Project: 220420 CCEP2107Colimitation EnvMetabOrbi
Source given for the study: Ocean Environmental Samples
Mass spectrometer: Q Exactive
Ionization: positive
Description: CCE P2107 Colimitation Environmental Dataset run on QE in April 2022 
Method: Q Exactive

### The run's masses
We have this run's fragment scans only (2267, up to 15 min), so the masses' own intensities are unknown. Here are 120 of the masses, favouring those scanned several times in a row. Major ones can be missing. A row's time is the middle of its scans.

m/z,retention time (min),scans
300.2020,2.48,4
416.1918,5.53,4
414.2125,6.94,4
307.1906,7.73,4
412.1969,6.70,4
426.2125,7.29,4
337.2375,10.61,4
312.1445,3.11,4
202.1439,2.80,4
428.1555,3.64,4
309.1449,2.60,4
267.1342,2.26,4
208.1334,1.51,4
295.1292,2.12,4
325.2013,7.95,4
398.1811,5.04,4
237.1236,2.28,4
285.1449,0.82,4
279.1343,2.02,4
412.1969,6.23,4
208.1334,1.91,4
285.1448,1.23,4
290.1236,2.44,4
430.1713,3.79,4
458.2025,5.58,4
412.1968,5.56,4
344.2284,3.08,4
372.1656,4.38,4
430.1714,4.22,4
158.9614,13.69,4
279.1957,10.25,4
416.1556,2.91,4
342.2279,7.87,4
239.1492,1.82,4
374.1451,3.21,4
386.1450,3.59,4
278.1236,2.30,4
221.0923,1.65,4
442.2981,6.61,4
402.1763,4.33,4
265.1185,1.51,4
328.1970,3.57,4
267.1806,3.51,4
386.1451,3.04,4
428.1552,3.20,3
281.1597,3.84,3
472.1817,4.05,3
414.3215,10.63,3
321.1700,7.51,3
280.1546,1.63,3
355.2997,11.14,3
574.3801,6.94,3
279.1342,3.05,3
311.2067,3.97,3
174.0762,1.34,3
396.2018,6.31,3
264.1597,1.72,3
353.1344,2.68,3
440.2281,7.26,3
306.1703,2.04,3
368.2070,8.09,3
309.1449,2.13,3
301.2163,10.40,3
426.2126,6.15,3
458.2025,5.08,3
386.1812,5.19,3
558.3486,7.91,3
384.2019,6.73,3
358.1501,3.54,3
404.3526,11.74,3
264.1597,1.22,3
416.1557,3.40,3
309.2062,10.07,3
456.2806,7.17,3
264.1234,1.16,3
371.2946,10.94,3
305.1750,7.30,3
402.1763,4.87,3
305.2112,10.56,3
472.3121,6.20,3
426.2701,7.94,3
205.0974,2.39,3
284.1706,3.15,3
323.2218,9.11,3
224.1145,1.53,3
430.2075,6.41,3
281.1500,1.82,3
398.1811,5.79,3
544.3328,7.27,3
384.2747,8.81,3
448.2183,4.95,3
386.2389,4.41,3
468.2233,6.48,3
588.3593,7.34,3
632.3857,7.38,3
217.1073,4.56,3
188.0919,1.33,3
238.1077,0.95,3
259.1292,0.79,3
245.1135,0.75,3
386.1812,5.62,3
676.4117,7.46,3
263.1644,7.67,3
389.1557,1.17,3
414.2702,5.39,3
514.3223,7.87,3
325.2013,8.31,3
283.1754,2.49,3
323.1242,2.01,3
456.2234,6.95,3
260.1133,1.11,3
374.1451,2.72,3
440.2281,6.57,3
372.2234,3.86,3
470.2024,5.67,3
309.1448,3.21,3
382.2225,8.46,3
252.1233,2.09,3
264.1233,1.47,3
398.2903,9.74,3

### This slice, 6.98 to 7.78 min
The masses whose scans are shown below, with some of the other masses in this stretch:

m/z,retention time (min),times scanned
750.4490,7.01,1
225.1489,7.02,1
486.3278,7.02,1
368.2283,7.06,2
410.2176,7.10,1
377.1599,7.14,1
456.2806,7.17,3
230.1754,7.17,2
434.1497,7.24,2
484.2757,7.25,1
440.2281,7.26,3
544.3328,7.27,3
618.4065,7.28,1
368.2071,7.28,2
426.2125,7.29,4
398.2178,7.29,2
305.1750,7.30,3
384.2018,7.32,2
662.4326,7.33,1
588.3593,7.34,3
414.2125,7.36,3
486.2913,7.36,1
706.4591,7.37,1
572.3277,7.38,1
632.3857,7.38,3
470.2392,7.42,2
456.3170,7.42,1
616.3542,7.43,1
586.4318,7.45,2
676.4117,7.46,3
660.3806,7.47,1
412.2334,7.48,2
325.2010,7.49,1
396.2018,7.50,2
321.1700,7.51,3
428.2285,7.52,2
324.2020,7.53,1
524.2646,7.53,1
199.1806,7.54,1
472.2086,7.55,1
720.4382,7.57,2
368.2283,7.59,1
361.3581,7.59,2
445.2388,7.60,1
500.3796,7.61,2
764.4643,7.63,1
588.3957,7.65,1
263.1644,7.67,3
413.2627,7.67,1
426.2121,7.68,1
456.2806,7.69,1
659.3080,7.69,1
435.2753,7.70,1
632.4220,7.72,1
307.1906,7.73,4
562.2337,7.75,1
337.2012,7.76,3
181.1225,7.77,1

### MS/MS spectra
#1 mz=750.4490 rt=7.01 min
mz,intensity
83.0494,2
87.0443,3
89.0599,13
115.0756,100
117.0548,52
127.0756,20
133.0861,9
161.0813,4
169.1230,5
By mass alone: 133.0861 C6H13O3+, 127.0756 C7H11O2+, 117.0548 C5H9O3+, 115.0756 C6H11O2+, 89.0599 C4H9O2+. Ranked ion formulas (unconfirmed): C33H68NO17+ 0.39.

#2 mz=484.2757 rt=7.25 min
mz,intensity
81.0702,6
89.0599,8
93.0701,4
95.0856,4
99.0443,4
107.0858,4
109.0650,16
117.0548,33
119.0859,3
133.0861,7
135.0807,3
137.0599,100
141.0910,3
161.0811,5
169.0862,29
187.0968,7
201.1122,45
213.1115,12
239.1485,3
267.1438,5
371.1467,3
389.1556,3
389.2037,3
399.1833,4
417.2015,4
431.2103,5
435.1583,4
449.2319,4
Ion formula probably C21H42NO11+. This ion alone may not settle the call. Estimated probability 0.84.
Assigned peaks: 81.0702 C6H9+; 89.0599 C4H9O2+; 109.0650 C7H9O+; 117.0548 C5H9O3+; 133.0861 C6H13O3+; 137.0599 C8H9O2+; 161.0811 C7H13O4+; 169.0862 C9H13O3+; 187.0968 C9H15O4+; 201.1122 C10H17O4+; 213.1115 C11H17O4+; 267.1438 C11H23O7+

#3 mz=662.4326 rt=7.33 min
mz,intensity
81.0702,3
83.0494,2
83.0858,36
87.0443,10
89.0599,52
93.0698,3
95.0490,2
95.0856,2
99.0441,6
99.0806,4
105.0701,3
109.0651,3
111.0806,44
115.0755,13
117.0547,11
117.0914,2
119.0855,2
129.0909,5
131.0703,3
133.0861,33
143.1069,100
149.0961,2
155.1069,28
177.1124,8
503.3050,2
Ion formula probably C30H64NO14+. The call may need more than this one scan. Estimated probability 0.71.
Ranked candidates for C30H60O14 [M+NH4]+: C=CCOCCOCCOCCOCCOCCOCCOCCOCCOCCOCCOCCOCCOCCOC 0.12; none of these 0.88
Assigned peaks: 83.0858 C6H11+; 87.0443 C4H7O2+; 89.0599 C4H9O2+; 99.0441 C5H7O2+; 111.0806 C7H11O+; 115.0755 C6H11O2+; 117.0547 C5H9O3+; 129.0909 C7H13O2+; 133.0861 C6H13O3+; 143.1069 C8H15O2+; 155.1069 C9H15O2+; 177.1124 C8H17O4+

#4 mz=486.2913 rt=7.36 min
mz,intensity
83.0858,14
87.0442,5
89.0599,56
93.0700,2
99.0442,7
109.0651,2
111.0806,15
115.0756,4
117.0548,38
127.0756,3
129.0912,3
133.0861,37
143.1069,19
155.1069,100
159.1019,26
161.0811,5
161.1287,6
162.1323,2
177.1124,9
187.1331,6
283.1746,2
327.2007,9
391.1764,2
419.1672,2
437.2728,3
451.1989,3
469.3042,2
Ion formula probably C21H44NO11+. Estimated probability 0.54.
Assigned peaks: 83.0858 C6H11+; 87.0442 C4H7O2+; 89.0599 C4H9O2+; 99.0442 C5H7O2+; 111.0806 C7H11O+; 115.0756 C6H11O2+; 117.0548 C5H9O3+; 133.0861 C6H13O3+; 143.1069 C8H15O2+; 155.1069 C9H15O2+; 159.1019 C8H15O3+; 161.0811 C7H13O4+; 177.1124 C8H17O4+; 187.1331 C10H19O3+

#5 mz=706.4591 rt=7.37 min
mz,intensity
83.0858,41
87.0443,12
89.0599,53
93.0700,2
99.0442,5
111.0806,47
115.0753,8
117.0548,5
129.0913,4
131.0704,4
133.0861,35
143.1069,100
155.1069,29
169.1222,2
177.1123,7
Ion C32H68NO15+, likely [M+NH4]+ of C32H64O15; structure open. This scan alone may not settle the call. Estimated probability 0.89.
Ranked candidates for C32H64O15 [M+NH4]+: CCCCCC(=O)OCCOCCOCCOCCOCCOCCOCCOCCOCCOCCOCCOCCOCCO (in silico) 0.15; none of these 0.85
Assigned peaks: 83.0858 C6H11+; 87.0443 C4H7O2+; 89.0599 C4H9O2+; 99.0442 C5H7O2+; 111.0806 C7H11O+; 115.0753 C6H11O2+; 117.0548 C5H9O3+; 133.0861 C6H13O3+; 143.1069 C8H15O2+; 155.1069 C9H15O2+; 177.1123 C8H17O4+

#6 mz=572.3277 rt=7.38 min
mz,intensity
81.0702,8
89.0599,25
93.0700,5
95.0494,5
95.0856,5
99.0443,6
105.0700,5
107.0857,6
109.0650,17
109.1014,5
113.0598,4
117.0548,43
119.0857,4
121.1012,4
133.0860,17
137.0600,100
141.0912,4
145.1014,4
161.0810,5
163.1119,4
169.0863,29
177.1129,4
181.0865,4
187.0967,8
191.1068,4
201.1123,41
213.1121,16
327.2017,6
Ranked ion formulas (unconfirmed): C25H50NO13+ 0.85. Top candidate: [M+NH4]+ of C25H46O13. Assuming C25H50NO13+: assigned product ions: 327.2017 C14H31O8+, 213.1121 C11H17O4+, 201.1123 C10H17O4+, 191.1068 C12H15O2+, 187.0967 C9H15O4+, 181.0865 C10H13O3+, 177.1129 C8H17O4+, 169.0863 C9H13O3+, 163.1119 C11H15O+, 161.0810 C7H13O4+, 145.1014 C11H13+, 141.0912 C8H13O2+, 137.0600 C8H9O2+, 133.0860 C6H13O3+, 121.1012 C9H13+, 119.0857 C9H11+, 117.0548 C5H9O3+, 113.0598 C6H9O2+, 109.1014 C8H13+, 109.0650 C7H9O+, 107.0857 C8H11+, 105.0700 C8H9+, 99.0443 C5H7O2+, 95.0856 C7H11+, 95.0494 C6H7O+, 93.0700 C7H9+, 89.0599 C4H9O2+, 81.0702 C6H9+.

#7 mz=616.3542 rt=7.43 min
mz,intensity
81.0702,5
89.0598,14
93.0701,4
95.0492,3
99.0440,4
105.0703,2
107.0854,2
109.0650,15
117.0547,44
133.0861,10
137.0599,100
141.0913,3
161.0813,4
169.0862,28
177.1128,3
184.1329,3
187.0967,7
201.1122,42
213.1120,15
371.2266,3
Ranked ion formulas (unconfirmed): C27H54NO14+ 0.66. Top candidate: [M+NH4]+ of C27H50O14. Assuming C27H54NO14+: fragment formulas: 213.1120 C11H17O4+, 201.1122 C10H17O4+, 187.0967 C9H15O4+, 169.0862 C9H13O3+, 137.0599 C8H9O2+, 133.0861 C6H13O3+, 117.0547 C5H9O3+, 109.0650 C7H9O+, 99.0440 C5H7O2+, 89.0598 C4H9O2+, 81.0702 C6H9+.

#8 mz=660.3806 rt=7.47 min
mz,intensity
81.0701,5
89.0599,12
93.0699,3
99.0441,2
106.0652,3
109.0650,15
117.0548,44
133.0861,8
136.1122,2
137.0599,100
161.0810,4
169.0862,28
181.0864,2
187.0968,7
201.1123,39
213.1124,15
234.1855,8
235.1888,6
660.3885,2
Ranked ion formulas (unconfirmed): C29H58NO15+ 0.65. Top candidate: [M+NH4]+ of C29H54O15. Assuming C29H58NO15+: assigned product ions: 234.1855 C15H24NO+, 213.1124 C11H17O4+, 201.1123 C10H17O4+, 187.0968 C9H15O4+, 169.0862 C9H13O3+, 137.0599 C8H9O2+, 133.0861 C6H13O3+, 117.0548 C5H9O3+, 109.0650 C7H9O+, 89.0599 C4H9O2+, 81.0701 C6H9+.

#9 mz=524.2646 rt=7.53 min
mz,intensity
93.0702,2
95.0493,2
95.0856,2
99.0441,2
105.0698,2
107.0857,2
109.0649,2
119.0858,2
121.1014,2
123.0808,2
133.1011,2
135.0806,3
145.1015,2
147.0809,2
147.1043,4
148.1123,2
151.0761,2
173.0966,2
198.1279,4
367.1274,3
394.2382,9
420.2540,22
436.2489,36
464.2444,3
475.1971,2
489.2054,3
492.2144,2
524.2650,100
Ranked ion formulas (unconfirmed): C30H38NO7+ 0.85. Top candidate: [M+H]+ of C30H37NO7. Assuming C30H38NO7+: fragments: 464.2444 C28H34NO5+, 436.2489 C27H34NO4+, 420.2540 C27H34NO3+, 394.2382 C25H32NO3+, 198.1279 C14H16N+, 173.0966 C12H13O+, 151.0761 C9H11O2+, 148.1123 C10H14N+, 147.0809 C10H11O+, 145.1015 C11H13+, 135.0806 C9H11O+, 133.1011 C10H13+, 123.0808 C8H11O+, 121.1014 C9H13+, 119.0858 C9H11+, 109.0649 C7H9O+, 107.0857 C8H11+, 105.0698 C8H9+, 99.0441 C5H7O2+, 95.0856 C7H11+, 95.0493 C6H7O+, 93.0702 C7H9+.

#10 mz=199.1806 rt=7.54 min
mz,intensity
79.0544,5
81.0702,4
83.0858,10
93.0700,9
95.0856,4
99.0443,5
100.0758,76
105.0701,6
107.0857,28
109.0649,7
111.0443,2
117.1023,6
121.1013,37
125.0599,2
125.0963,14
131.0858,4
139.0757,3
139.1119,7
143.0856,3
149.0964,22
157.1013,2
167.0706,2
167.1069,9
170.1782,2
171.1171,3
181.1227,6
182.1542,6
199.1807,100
Ion C11H23N2O+, likely [M+H]+ of C11H22N2O; structure open. Estimated probability 0.87.
Assigned peaks: 79.0544 C6H7+; 81.0702 C6H9+ (loss of C5H14N2O); 83.0858 C6H11+ (loss of C5H12N2O); 93.0700 C7H9+; 95.0856 C7H11+ (loss of C4H12N2O); 100.0758 C5H10NO+ (loss of C6H13N); 105.0701 C8H9+; 107.0857 C8H11+; 109.0649 C7H9O+; 117.1023 C5H13N2O+ (loss of C6H10); 121.1013 C9H13+; 125.0963 C8H13O+ (loss of C3H10N2); 139.1119 C9H15O+ (loss of C2H8N2); 182.1542 C11H20NO+ (loss of NH3); 199.1807 C11H23N2O+ precursor

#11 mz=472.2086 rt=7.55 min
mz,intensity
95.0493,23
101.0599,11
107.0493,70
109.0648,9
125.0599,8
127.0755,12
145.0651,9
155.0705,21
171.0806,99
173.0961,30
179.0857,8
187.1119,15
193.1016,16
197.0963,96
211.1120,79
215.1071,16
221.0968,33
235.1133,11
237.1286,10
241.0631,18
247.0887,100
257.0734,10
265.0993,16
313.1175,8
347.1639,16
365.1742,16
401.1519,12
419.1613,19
Ion formula probably C23H35ClNO7+. Estimated probability 0.65.
Assigned peaks: 95.0493 C6H7O+; 101.0599 C5H9O2+; 107.0493 C7H7O+; 109.0648 C7H9O+; 125.0599 C7H9O2+; 127.0755 C7H11O2+; 145.0651 C10H9O+; 155.0705 C8H11O3+; 171.0806 C12H11O+; 173.0961 C12H13O+; 179.0857 C14H11+; 187.1119 C13H15O+; 193.1016 C15H13+; 197.0963 C14H13O+; 211.1120 C15H15O+; 215.1071 C14H15O2+; 221.0968 C16H13O+; 235.1133 C14H18ClN+•; 237.1286 C17H17O+; 241.0631 C12H14ClO3+; 247.0887 C15H16ClO+; 257.0734 C16H14ClO+; 265.0993 C15H18ClO2+; 401.1519 C23H26ClO4+; 419.1613 C23H28ClO5+ (loss of 2 H2O + NH3)

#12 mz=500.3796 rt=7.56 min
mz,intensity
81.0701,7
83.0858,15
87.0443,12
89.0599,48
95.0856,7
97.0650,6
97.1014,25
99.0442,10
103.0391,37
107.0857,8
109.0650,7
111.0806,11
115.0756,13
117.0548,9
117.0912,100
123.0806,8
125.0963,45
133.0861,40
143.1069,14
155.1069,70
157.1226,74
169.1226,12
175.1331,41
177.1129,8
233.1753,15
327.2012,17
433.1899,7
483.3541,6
[M+NH4]+ of C24H50O9; probably PPG (8), CC(O)COC(C)COC(C)COC(C)COC(C)COC(C)COC(C)COC(C)CO or a near isomer. Estimated probability 0.74.
Ranked candidates for C24H50O9 [M+NH4]+: PPG (8), CC(O)COC(C)COC(C)COC(C)COC(C)COC(C)COC(C)COC(C)CO 0.43; CCCCC(CC)CC(O)COCCOCCOCCOCCOCCOCCOCCO 0.05; CCCCCCCCOCCOCCOCCOCCOCCOCCOCCOCCO 0.03; none of these 0.49
Assigned peaks: 81.0701 C6H9+; 83.0858 C6H11+; 87.0443 C4H7O2+; 89.0599 C4H9O2+; 95.0856 C7H11+; 97.0650 C6H9O+; 97.1014 C7H13+; 99.0442 C5H7O2+; 103.0391 C4H7O3+; 107.0857 C8H11+; 109.0650 C7H9O+; 111.0806 C7H11O+; 115.0756 C6H11O2+; 117.0548 C5H9O3+; 117.0912 C6H13O2+; 123.0806 C8H11O+; 125.0963 C8H13O+; 133.0861 C6H13O3+; 143.1069 C8H15O2+; 155.1069 C9H15O2+; 157.1226 C9H17O2+; 169.1226 C10H17O2+; 175.1331 C9H19O3+; 177.1129 C8H17O4+; 233.1753 C12H25O4+; 327.2012 C14H31O8+ (loss of C10H23NO); 483.3541 C24H51O9+ (loss of NH3)

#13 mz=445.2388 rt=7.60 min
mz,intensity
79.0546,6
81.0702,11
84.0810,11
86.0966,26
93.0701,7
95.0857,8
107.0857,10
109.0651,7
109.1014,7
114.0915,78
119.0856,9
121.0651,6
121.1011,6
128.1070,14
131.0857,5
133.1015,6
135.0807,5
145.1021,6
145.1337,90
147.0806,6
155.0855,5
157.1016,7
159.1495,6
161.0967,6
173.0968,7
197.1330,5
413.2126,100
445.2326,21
Mass differences fit CH4O to 413.2126. By mass alone: 159.1495 C8H19N2O+, 157.1016 C12H13+, 155.0855 C12H11+, 145.1337 C7H17N2O+, 135.0807 C9H11O+, 133.1015 C10H13+, 131.0857 C10H11+, 128.1070 C7H14NO+, 121.1011 C9H13+, 121.0651 C8H9O+, 119.0856 C9H11+, 114.0915 C6H12NO+, 109.1014 C8H13+, 109.0651 C7H9O+, 107.0857 C8H11+, 95.0857 C7H11+, 93.0701 C7H9+, 86.0966 C5H12N+, 84.0810 C5H10N+, 81.0702 C6H9+, 79.0546 C6H7+. Possible markers: 86.0966 (leucine or isoleucine immonium).

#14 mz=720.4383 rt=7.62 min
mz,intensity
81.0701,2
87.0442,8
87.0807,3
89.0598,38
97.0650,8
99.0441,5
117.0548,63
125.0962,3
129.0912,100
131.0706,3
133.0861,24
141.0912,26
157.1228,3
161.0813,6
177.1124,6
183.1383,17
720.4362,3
Ion C32H66NO16+, likely [M+NH4]+ of C32H62O16; structure open. Estimated probability 0.85.
Ranked candidates for C32H62O16 [M+NH4]+: CC(C)(C)OC(=O)CCOCCOCCOCCOCCOCCOCCOCCOCCOCCOCCOCCOCCC(=O)O 0.08; O=C(O)CCOCCOCCOCCOCCOCCOCCOCCOCCOCCOCCOCCOCCOC1CCCCO1 0.03; CCC(C)C(=O)OCCOCCOCCOCCOCCOCCOCCOCCOCCOCCOCCOCCOCCC(=O)O (in silico) 0.03; none of these 0.86
Assigned peaks: 87.0442 C4H7O2+; 89.0598 C4H9O2+; 97.0650 C6H9O+; 99.0441 C5H7O2+; 117.0548 C5H9O3+; 129.0912 C7H13O2+; 133.0861 C6H13O3+; 141.0912 C8H13O2+; 161.0813 C7H13O4+; 177.1124 C8H17O4+; 183.1383 C11H19O2+; 720.4362 C32H66NO16+ precursor

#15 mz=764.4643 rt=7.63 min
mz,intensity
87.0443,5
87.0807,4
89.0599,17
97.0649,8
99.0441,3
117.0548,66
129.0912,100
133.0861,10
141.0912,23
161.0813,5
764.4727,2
By mass alone: 161.0813 C7H13O4+, 141.0912 C8H13O2+, 133.0861 C6H13O3+, 129.0912 C7H13O2+, 117.0548 C5H9O3+, 97.0649 C6H9O+, 89.0599 C4H9O2+. Possible markers: 89.0599 (polyethylene glycol unit).

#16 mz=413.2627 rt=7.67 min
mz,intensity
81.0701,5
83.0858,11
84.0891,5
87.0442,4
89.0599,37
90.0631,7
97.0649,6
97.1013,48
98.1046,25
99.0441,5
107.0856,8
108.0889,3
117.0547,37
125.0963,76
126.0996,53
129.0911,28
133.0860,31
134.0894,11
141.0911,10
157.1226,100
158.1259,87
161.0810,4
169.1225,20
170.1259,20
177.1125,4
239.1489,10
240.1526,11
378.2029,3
By mass alone: 169.1225 C10H17O2+, 157.1226 C9H17O2+, 141.0911 C8H13O2+, 133.0860 C6H13O3+, 129.0911 C7H13O2+, 125.0963 C8H13O+, 117.0547 C5H9O3+, 107.0856 C8H11+, 99.0441 C5H7O2+, 97.1013 C7H13+, 97.0649 C6H9O+, 89.0599 C4H9O2+, 83.0858 C6H11+, 81.0701 C6H9+. Possible markers: 133.0860 (polyethylene glycol unit), 89.0599 (polyethylene glycol unit).

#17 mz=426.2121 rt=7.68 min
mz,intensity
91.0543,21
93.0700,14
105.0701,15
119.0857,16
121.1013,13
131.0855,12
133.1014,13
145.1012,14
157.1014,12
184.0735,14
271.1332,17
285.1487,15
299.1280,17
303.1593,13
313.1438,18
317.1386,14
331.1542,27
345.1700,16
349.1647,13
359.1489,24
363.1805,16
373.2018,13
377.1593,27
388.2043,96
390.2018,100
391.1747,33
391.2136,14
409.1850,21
Ion C21H32NO8+, likely [M+NH4]+ of C21H28O8; structure open. Estimated probability 0.96.
Assigned peaks: 91.0543 C7H7+; 93.0700 C7H9+; 105.0701 C8H9+; 119.0857 C9H11+; 121.1013 C9H13+; 131.0855 C10H11+; 133.1014 C10H13+; 145.1012 C11H13+; 157.1014 C12H13+; 285.1487 C18H21O3+; 299.1280 C18H19O4+; 303.1593 C18H23O4+ (loss of C3H9NO4); 313.1438 C19H21O4+; 317.1386 C18H21O5+; 331.1542 C19H23O5+; 345.1700 C20H25O5+; 349.1647 C19H25O6+ (loss of C2H7NO2); 359.1489 C20H23O6+; 363.1805 C20H27O6+ (loss of CH5NO2); 377.1593 C20H25O7+; 391.1747 C21H27O7+ (loss of H2O + NH3); 409.1850 C21H29O8+ (loss of NH3)

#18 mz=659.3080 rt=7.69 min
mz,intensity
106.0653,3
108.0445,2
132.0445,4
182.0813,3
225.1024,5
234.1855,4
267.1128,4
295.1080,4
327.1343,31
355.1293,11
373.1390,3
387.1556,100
Ranked ion formulas (unconfirmed): C36H43N4O8+ 0.15.

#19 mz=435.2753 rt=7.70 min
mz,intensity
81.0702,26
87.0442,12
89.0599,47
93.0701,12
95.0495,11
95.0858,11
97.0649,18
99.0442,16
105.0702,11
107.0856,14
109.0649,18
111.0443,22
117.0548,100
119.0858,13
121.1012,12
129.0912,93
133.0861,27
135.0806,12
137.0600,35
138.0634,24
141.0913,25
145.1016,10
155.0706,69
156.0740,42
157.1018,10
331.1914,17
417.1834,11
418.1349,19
By mass alone: 157.1018 C12H13+, 155.0706 C8H11O3+, 145.1016 C11H13+, 141.0913 C8H13O2+, 137.0600 C8H9O2+, 135.0806 C9H11O+, 133.0861 C6H13O3+, 129.0912 C7H13O2+, 121.1012 C9H13+, 119.0858 C9H11+, 117.0548 C5H9O3+, 111.0443 C6H7O2+, 109.0649 C7H9O+, 107.0856 C8H11+, 105.0702 C8H9+, 99.0442 C5H7O2+, 97.0649 C6H9O+, 95.0858 C7H11+, 95.0495 C6H7O+, 93.0701 C7H9+, 89.0599 C4H9O2+, 87.0442 C4H7O2+, 81.0702 C6H9+. Possible markers: 133.0861 (polyethylene glycol unit), 89.0599 (polyethylene glycol unit). Ranked ion formulas (unconfirmed): C25H39O6+ 0.32.

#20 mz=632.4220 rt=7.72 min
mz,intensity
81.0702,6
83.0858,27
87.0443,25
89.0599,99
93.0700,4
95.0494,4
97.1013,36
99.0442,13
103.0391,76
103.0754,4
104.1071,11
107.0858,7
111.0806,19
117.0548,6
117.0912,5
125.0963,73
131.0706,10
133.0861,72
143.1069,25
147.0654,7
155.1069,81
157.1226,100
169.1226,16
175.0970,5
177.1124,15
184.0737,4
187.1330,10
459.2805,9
Ion formula probably C29H62NO13+. Estimated probability 0.57.
Assigned peaks: 81.0702 C6H9+; 83.0858 C6H11+; 87.0443 C4H7O2+; 89.0599 C4H9O2+; 93.0700 C7H9+; 95.0494 C6H7O+; 97.1013 C7H13+; 99.0442 C5H7O2+; 103.0391 C4H7O3+; 103.0754 C5H11O2+; 104.1071 C5H14NO+; 107.0858 C8H11+; 111.0806 C7H11O+; 117.0548 C5H9O3+; 117.0912 C6H13O2+; 125.0963 C8H13O+; 131.0706 C6H11O3+; 133.0861 C6H13O3+; 143.1069 C8H15O2+; 147.0654 C6H11O4+; 155.1069 C9H15O2+; 157.1226 C9H17O2+; 169.1226 C10H17O2+; 175.0970 C8H15O4+; 177.1124 C8H17O4+; 187.1330 C10H19O3+; 459.2805 C20H43O11+ (loss of C9H19NO2)

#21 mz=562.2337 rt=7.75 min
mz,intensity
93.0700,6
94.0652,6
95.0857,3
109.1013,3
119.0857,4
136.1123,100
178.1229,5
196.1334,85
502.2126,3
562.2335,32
Ranked ion formulas (unconfirmed): C21H40NO16+ 0.51; C34H32N3O5+ 0.11. Assuming C21H40NO16+: peaks explained: 196.1334 C11H18NO2+, 178.1229 C11H16NO+, 136.1123 C9H14N+, 119.0857 C9H11+, 94.0652 C6H8N+, 93.0700 C7H9+.

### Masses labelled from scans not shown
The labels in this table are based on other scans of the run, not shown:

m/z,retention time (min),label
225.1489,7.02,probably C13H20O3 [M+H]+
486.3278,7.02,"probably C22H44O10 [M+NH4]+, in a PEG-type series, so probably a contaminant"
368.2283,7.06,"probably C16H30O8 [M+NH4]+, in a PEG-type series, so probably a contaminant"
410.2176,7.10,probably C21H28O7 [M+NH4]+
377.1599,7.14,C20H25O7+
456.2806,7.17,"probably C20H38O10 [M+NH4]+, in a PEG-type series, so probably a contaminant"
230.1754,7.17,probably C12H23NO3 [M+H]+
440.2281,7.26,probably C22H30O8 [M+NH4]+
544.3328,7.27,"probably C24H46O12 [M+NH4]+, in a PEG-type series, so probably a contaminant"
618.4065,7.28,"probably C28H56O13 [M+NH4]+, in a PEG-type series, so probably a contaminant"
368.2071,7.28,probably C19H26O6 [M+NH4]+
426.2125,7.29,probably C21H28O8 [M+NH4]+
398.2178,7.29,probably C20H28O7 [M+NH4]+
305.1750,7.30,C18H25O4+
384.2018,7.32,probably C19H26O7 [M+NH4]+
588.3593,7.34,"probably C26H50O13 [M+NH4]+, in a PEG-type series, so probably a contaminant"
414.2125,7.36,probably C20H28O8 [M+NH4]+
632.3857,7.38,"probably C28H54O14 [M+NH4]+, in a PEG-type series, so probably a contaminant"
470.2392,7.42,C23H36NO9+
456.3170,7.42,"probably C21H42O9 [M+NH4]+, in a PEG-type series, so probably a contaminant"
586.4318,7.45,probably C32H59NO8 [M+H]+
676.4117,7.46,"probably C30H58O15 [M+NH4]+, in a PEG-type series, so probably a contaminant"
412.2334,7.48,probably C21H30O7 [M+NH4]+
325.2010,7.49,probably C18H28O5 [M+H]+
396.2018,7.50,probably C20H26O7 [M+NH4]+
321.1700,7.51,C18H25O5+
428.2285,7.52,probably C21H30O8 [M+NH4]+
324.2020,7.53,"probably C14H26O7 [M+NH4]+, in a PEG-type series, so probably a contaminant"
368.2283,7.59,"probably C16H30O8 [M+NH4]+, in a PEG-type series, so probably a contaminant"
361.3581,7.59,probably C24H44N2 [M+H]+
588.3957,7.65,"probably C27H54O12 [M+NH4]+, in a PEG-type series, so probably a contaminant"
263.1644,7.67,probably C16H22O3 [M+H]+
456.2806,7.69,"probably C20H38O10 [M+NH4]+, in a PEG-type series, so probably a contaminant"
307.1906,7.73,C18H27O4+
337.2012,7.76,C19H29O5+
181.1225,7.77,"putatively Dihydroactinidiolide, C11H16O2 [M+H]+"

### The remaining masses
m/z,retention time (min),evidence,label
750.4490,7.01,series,"probably a PEG-type polymer or detergent, one of a series with steps of C2H4O"
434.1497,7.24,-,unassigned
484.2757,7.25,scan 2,tentatively C21H42NO11+
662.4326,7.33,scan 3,"tentatively C30H64NO14+, in a PEG-type series, so probably a contaminant"
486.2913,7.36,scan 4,"tentatively C21H44NO11+, in a PEG-type series, so probably a contaminant"
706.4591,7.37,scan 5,"probably C32H64O15 [M+NH4]+, in a PEG-type series, so probably a contaminant"
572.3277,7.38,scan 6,unassigned
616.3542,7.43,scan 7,unassigned
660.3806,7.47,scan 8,unassigned
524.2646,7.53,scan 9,unassigned
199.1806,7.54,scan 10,probably C11H22N2O [M+H]+
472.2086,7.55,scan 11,tentatively C23H35ClNO7+
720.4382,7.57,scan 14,"probably C32H62O16 [M+NH4]+, in a PEG-type series, so probably a contaminant"
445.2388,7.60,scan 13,unassigned
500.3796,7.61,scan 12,"likely PPG (8) or an isomer, C24H50O9 [M+NH4]+, usually a lab contaminant"
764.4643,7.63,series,"probably a PEG-type polymer or detergent, one of a series with steps of C2H4O"
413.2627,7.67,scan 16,unassigned
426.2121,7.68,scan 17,probably C21H28O8 [M+NH4]+
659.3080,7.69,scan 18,unassigned
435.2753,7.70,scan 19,unassigned
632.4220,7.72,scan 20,"tentatively C29H62NO13+, in a PEG-type series, so probably a contaminant"
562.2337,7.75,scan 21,unassigned